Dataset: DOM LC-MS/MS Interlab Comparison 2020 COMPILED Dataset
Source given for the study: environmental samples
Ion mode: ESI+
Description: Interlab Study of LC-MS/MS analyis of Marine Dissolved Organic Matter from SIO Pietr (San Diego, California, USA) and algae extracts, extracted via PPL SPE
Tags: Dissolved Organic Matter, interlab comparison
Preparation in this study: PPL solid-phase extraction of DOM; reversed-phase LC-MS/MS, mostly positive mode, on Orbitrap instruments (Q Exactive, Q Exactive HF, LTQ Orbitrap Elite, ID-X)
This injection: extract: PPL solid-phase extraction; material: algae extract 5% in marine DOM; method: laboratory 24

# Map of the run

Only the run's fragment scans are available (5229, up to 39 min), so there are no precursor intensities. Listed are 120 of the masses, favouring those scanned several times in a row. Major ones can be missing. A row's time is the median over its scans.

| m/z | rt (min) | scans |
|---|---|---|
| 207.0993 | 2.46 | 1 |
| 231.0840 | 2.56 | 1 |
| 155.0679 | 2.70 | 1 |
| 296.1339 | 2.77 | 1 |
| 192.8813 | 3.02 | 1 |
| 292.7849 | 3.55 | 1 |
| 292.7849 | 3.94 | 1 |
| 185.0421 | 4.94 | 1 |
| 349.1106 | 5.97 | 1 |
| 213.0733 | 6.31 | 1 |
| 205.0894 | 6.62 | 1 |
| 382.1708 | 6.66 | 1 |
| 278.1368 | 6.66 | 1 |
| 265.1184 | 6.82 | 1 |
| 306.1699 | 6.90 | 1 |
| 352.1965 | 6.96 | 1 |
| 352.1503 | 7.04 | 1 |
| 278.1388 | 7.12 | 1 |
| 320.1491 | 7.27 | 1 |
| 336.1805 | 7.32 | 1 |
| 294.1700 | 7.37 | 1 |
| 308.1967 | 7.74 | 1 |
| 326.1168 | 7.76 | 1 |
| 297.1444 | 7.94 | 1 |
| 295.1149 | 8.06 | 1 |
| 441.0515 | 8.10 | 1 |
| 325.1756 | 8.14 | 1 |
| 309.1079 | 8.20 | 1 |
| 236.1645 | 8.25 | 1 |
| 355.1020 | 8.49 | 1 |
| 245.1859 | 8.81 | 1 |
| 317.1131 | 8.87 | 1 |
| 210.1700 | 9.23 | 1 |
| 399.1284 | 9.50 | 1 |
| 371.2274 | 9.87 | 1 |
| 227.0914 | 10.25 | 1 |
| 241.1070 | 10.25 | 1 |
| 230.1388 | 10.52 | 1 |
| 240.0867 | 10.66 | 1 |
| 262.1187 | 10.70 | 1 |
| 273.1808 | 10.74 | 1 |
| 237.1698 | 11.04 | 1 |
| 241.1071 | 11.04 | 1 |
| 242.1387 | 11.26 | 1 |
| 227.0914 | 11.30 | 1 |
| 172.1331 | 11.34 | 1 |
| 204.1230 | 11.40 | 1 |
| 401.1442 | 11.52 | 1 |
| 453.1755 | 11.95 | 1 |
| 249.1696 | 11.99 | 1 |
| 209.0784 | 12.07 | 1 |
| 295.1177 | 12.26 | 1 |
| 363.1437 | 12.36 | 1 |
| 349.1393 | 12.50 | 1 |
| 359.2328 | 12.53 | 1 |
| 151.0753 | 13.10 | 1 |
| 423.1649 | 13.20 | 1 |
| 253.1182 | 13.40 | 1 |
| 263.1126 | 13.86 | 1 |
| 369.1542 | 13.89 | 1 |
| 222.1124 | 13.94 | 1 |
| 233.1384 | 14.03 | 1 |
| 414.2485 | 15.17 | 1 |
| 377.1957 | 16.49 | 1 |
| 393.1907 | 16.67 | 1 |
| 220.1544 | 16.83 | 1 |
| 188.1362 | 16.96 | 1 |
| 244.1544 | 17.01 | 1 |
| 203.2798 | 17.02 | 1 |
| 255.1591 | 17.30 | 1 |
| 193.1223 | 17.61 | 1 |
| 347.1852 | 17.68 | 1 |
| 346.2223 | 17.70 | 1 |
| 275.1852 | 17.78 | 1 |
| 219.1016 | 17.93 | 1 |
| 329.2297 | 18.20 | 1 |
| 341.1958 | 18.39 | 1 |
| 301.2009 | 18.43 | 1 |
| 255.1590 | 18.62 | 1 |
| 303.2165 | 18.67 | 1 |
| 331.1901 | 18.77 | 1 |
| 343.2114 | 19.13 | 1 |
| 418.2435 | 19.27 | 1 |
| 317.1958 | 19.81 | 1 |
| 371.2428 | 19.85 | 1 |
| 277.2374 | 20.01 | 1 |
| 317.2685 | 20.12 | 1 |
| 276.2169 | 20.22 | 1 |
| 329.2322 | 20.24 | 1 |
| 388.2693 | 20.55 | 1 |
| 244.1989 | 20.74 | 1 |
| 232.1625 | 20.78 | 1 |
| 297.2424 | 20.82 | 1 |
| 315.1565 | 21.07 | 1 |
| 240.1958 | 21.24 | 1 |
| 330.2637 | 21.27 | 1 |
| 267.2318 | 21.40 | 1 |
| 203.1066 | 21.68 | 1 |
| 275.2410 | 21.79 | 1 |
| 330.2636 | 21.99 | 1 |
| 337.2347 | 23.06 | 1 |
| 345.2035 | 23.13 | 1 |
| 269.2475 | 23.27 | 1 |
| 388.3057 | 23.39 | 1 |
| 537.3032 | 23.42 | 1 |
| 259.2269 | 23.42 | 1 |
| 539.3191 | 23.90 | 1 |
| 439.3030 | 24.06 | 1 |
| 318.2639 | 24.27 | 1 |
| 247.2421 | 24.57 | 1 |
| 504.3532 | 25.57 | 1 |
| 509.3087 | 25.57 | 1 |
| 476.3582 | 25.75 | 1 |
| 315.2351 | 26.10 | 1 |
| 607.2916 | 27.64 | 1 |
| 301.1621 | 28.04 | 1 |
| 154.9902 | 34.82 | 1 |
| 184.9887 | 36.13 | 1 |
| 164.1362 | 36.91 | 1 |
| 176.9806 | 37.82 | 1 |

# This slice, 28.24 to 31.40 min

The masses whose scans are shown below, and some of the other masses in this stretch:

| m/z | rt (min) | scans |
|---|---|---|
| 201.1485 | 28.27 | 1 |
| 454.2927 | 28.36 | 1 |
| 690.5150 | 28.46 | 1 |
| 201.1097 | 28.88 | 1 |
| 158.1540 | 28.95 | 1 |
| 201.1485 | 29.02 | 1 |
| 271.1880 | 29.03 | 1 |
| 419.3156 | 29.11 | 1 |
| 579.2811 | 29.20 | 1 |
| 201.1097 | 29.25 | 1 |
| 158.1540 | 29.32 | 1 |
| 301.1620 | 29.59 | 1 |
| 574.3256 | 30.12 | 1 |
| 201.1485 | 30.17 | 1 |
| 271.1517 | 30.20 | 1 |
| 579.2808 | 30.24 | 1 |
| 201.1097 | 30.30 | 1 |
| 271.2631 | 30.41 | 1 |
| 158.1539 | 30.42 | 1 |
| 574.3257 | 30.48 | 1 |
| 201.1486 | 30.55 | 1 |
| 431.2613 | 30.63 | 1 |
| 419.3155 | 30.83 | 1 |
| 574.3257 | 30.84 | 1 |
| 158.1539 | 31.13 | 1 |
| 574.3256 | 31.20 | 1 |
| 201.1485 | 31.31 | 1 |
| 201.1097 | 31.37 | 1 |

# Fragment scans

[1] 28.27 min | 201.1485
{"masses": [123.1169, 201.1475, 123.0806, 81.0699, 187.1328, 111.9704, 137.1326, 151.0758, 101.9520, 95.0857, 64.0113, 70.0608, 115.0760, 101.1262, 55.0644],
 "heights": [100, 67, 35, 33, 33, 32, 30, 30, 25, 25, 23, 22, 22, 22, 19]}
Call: Likely formula C11H20O3 ([M+H]+, ion C11H21O3+). (p = 0.90).
Annotated peaks:
201.1475 C11H21O3+ (precursor)
187.1328 C10H19O3+ (CH2 lost)
137.1326 C10H17+ (CH2O2 + H2O lost)
123.1169 C9H15+ (C2H6O3 lost)
123.0806 C8H11O+
115.0760 C6H11O2+ (C5H10O lost)
95.0857 C7H11+
81.0699 C6H9+

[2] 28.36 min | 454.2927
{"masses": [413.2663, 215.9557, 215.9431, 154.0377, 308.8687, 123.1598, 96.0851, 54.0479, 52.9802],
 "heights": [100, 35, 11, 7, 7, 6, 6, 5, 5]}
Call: Best ion formula, uncertain: C21H45NO7P+. (p = 0.78).
Annotated peaks:
413.2663 C19H42O7P+ (C2H3N lost)

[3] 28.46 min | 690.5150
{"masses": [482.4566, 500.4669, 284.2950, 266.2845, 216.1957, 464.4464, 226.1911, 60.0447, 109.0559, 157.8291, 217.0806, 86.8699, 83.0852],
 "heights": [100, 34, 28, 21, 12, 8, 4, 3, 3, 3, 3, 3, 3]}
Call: Probably HexCer 31:1;O4, C37H71NO10, as [M+H]+. (p = 0.79).
Annotated peaks:
500.4669 C30H62NO4+
482.4566 C30H60NO3+
464.4464 C30H58NO2+
284.2950 C18H38NO+
266.2845 C18H36N+
216.1957 C12H26NO2+

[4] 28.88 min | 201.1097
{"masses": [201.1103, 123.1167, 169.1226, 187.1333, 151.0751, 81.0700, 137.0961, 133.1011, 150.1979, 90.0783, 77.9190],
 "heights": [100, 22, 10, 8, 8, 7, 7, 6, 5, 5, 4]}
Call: Best ion formula, uncertain: C8H18NaO4+. A better scan would help confirm this.

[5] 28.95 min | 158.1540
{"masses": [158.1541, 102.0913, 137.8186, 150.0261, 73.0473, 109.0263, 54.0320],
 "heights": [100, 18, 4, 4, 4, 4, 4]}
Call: Likely formula C9H19NO ([M+H]+, ion C9H20NO+).

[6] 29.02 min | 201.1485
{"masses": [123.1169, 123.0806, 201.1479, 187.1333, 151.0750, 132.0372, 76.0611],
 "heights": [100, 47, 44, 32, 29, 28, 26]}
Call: Likely formula C11H20O3 ([M+H]+, ion C11H21O3+). (p = 0.82).
Annotated peaks:
201.1479 C11H21O3+ (precursor)
187.1333 C10H19O3+ (CH2 lost)
123.1169 C9H15+ (C2H6O3 lost)
123.0806 C8H11O+

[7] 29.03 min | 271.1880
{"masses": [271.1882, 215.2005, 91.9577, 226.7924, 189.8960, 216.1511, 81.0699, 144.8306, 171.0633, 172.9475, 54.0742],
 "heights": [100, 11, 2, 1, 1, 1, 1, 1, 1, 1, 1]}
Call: Formula candidates: C13H28NaO4+, score 0.08.

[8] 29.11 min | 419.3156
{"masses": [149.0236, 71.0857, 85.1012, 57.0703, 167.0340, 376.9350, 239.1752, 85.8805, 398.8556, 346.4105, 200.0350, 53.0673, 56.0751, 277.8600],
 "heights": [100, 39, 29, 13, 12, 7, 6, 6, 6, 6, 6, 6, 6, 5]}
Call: Formula candidates: C26H43O4+, score 0.79. If right, neutral C26H42O4, [M+H]+. If C26H43O4+: fragments: 167.0340 C8H7O4+, 149.0236 C8H5O3+, 85.1012 C6H13+, 71.0857 C5H11+, 57.0703 C4H9+.

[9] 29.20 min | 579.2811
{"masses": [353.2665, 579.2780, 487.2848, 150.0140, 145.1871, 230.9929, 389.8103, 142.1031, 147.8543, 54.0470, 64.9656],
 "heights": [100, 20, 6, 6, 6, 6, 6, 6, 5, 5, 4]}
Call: A weak lead: SQMG 16:0, C25H48O11S, [M+Na]+. (p = 0.51).
Annotated peaks:
579.2780 C25H48NaO11S+ (precursor)
353.2665 C19H38NaO4+

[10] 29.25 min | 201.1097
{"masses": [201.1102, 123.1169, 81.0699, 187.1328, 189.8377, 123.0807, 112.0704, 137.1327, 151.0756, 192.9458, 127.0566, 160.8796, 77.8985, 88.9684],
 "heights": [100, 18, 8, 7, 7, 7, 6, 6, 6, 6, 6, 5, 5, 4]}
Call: Best ion formula, uncertain: C8H18NaO4+. The call may need more than this one scan.

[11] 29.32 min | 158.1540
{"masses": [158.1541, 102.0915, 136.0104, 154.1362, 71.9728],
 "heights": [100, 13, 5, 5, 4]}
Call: Likely formula C9H19NO ([M+H]+, ion C9H20NO+).

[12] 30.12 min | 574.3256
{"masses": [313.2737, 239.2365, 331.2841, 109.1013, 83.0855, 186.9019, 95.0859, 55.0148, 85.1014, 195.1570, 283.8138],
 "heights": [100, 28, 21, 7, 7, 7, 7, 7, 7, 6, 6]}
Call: A weak lead: SQMG 16:0, C25H48O11S, [M+NH4]+. (p = 0.57).
Annotated peaks:
331.2841 C19H39O4+
313.2737 C19H37O3+
239.2365 C16H31O+
109.1013 C8H13+
95.0859 C7H11+
85.1014 C6H13+
83.0855 C6H11+

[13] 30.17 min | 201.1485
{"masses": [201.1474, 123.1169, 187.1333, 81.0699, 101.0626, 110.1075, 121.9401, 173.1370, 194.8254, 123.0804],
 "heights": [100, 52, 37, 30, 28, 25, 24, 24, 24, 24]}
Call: Best ion formula, uncertain: C11H21O3+. (p = 0.79).
Annotated peaks:
201.1474 C11H21O3+ (precursor)
187.1333 C10H19O3+ (CH2 lost)
123.1169 C9H15+ (C2H6O3 lost)
123.0804 C8H11O+
81.0699 C6H9+

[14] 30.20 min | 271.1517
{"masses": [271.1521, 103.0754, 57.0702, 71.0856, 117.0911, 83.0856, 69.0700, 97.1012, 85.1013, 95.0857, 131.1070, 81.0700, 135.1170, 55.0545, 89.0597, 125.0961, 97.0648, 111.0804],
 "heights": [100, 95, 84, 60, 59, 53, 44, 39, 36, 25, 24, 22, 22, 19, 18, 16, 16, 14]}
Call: By mass alone: 135.1170 C10H15+, 131.1070 C7H15O2+, 117.0911 C6H13O2+, 103.0754 C5H11O2+, 97.1012 C7H13+, 95.0857 C7H11+, 89.0597 C4H9O2+, 85.1013 C6H13+, 83.0856 C6H11+, 81.0700 C6H9+, 71.0856 C5H11+, 69.0700 C5H9+, 57.0702 C4H9+, 55.0545 C4H7+. Formula candidates: C12H24NaO5+, score 0.15.

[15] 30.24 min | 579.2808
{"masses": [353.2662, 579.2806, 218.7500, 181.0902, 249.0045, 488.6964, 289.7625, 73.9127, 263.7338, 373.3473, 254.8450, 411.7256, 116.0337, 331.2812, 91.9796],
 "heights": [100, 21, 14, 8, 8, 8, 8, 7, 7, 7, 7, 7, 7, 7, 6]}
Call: A weak lead: SQMG 16:0, C25H48O11S, [M+Na]+. (p = 0.68).
Annotated peaks:
579.2806 C25H48NaO11S+ (precursor)
353.2662 C19H38NaO4+
249.0045 C6H10NaO7S+
181.0902 C7H17O3S+

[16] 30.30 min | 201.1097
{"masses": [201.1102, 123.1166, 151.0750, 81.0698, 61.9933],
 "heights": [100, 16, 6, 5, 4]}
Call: Best ion formula, uncertain: C8H18NaO4+. A better scan would help confirm this.

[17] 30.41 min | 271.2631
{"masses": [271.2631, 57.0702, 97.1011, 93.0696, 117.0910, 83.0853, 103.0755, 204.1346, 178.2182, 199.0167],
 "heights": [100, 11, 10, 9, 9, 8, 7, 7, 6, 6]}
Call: Likely formula C17H34O2 ([M+H]+, ion C17H35O2+). (p = 1.00).
Ranked candidates for C17H34O2 [M+H]+:
Methyl hexadecanoate, CCCCCCCCCCCCCCCC(=O)OC 0.07
other 0.93
Annotated peaks:
271.2631 C17H35O2+ (precursor)
117.0910 C6H13O2+
103.0755 C5H11O2+
97.1011 C7H13+
93.0696 C7H9+
83.0853 C6H11+
57.0702 C4H9+

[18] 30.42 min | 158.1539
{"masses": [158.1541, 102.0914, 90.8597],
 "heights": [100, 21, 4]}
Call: Likely formula C9H19NO ([M+H]+, ion C9H20NO+). A better scan would help confirm this. (p = 0.84).
Annotated peaks:
158.1541 C9H20NO+ (precursor)
102.0914 C5H12NO+ (C4H8 lost)

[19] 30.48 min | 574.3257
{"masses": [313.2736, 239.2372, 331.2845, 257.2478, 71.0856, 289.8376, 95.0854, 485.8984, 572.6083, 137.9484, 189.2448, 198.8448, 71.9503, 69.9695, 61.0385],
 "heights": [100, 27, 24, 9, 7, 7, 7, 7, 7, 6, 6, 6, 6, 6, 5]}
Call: A weak lead: SQMG 16:0, C25H48O11S, [M+NH4]+. (p = 0.55).
Annotated peaks:
331.2845 C19H39O4+
313.2736 C19H37O3+
257.2478 C16H33O2+
239.2372 C16H31O+
95.0854 C7H11+
71.0856 C5H11+

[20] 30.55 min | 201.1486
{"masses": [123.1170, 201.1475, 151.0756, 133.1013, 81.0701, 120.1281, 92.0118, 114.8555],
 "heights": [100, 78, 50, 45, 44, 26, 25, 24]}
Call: Likely formula C11H20O3 ([M+H]+, ion C11H21O3+). (p = 0.78).
Annotated peaks:
201.1475 C11H21O3+ (precursor)
133.1013 C10H13+
123.1170 C9H15+ (C2H6O3 lost)
81.0701 C6H9+

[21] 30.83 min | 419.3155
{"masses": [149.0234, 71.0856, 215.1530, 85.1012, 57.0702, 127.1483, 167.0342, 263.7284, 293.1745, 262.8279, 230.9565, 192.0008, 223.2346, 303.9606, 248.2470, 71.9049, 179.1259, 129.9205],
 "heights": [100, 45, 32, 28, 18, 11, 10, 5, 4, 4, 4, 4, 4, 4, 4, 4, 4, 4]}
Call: [M+H]+ of C26H42O4; probably Diisononyl phthalate, CC(C)CCCCCCOC(=O)c1ccccc1C(=O)OCCCCCCC(C)C or a near isomer. (p = 0.83). Likely class: Benzene and substituted derivatives.
Ranked candidates for C26H42O4 [M+H]+:
Diisononyl phthalate, CC(C)CCCCCCOC(=O)c1ccccc1C(=O)OCCCCCCC(C)C 0.36
Bis(3,5,5-trimethylhexyl) phthalate, CC(CCOC(=O)c1ccccc1C(=O)OCCC(C)CC(C)(C)C)CC(C)(C)C 0.08
other 0.56
Annotated peaks:
293.1745 C17H25O4+
167.0342 C8H7O4+
149.0234 C8H5O3+
127.1483 C9H19+
85.1012 C6H13+
71.0856 C5H11+
57.0702 C4H9+

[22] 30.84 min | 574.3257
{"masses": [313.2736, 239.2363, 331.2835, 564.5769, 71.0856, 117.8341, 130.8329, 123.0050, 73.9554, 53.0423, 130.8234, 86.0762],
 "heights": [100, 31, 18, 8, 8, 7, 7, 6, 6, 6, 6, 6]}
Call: A weak lead: SQMG 16:0, C25H48O11S, [M+NH4]+. (p = 0.55).
Annotated peaks:
313.2736 C19H37O3+
239.2363 C16H31O+
71.0856 C5H11+

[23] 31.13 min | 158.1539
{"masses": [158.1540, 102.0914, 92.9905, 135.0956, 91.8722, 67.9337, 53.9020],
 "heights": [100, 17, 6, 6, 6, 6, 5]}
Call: Likely formula C9H19NO ([M+H]+, ion C9H20NO+).

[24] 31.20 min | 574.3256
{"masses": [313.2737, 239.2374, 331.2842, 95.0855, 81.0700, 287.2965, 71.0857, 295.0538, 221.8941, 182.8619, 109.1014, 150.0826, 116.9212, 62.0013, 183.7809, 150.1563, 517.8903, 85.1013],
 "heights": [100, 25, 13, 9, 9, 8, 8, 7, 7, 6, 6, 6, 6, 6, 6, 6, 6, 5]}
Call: Likely formula C25H48O11S ([M+NH4]+, ion C25H52NO11S+). (p = 0.80). Likely class: Glycerolipids.
Annotated peaks:
331.2842 C19H39O4+
313.2737 C19H37O3+
239.2374 C16H31O+
109.1014 C8H13+
95.0855 C7H11+
85.1013 C6H13+
81.0700 C6H9+
71.0857 C5H11+

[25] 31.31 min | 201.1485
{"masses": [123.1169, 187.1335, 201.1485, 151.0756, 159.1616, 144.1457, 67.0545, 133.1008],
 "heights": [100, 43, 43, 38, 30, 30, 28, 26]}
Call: Likely formula C11H20O3 ([M+H]+, ion C11H21O3+). (p = 0.82).
Annotated peaks:
201.1485 C11H21O3+ (precursor)
187.1335 C10H19O3+ (CH2 lost)
133.1008 C10H13+
123.1169 C9H15+ (C2H6O3 lost)
67.0545 C5H7+

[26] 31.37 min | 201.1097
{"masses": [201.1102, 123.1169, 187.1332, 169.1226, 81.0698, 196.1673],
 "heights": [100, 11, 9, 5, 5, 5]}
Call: Best ion formula, uncertain: C8H18NaO4+. The call may need more than this one scan.

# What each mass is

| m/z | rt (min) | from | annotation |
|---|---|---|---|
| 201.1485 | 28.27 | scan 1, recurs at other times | probably C11H20O3 [M+H]+ (perhaps background, or a peak's tail) |
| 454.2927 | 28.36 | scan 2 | tentatively C21H45NO7P+ |
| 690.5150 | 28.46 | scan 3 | likely HexCer 31:1;O4, C37H71NO10 [M+H]+ |
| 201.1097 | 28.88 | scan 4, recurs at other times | tentatively C8H18NaO4+ (perhaps background, or a peak's tail) |
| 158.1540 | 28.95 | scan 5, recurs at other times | probably C9H19NO [M+H]+ (perhaps background, or a peak's tail) |
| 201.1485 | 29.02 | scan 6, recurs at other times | probably C11H20O3 [M+H]+ (perhaps background, or a peak's tail) |
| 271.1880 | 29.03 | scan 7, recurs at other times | unknown (perhaps background, or a peak's tail) |
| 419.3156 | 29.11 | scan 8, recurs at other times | unknown (perhaps background, or a peak's tail) |
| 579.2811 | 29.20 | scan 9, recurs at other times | tentatively SQMG 16:0, C25H48O11S [M+Na]+ (perhaps background, or a peak's tail) |
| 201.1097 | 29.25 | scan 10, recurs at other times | tentatively C8H18NaO4+ (perhaps background, or a peak's tail) |
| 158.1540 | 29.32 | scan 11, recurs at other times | probably C9H19NO [M+H]+ (perhaps background, or a peak's tail) |
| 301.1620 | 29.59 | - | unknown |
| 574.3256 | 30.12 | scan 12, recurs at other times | tentatively SQMG 16:0, C25H48O11S [M+NH4]+ (perhaps background, or a peak's tail) |
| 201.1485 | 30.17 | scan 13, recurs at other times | tentatively C11H21O3+ (perhaps background, or a peak's tail) |
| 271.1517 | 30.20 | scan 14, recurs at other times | unknown (perhaps background, or a peak's tail) |
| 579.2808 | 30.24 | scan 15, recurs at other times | tentatively SQMG 16:0, C25H48O11S [M+Na]+ (perhaps background, or a peak's tail) |
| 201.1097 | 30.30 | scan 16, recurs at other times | tentatively C8H18NaO4+ (perhaps background, or a peak's tail) |
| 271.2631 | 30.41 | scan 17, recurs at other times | probably C17H34O2 [M+H]+ (perhaps background, or a peak's tail) |
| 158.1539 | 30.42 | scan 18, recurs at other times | probably C9H19NO [M+H]+ (perhaps background, or a peak's tail) |
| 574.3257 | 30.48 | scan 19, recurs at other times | tentatively SQMG 16:0, C25H48O11S [M+NH4]+ (perhaps background, or a peak's tail) |
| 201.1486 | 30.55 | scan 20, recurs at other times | probably C11H20O3 [M+H]+ (perhaps background, or a peak's tail) |
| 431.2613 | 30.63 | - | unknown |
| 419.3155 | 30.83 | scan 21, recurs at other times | likely Diisononyl phthalate or an isomer, C26H42O4 [M+H]+, usually a lab contaminant (perhaps background, or a peak's tail) |
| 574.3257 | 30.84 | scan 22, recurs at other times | tentatively SQMG 16:0, C25H48O11S [M+NH4]+ (perhaps background, or a peak's tail) |
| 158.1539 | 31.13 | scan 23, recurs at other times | probably C9H19NO [M+H]+ (perhaps background, or a peak's tail) |
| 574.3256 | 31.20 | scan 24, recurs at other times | probably C25H48O11S [M+NH4]+ (perhaps background, or a peak's tail) |
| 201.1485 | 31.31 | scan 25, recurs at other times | probably C11H20O3 [M+H]+ (perhaps background, or a peak's tail) |
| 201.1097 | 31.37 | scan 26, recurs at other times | tentatively C8H18NaO4+ (perhaps background, or a peak's tail) |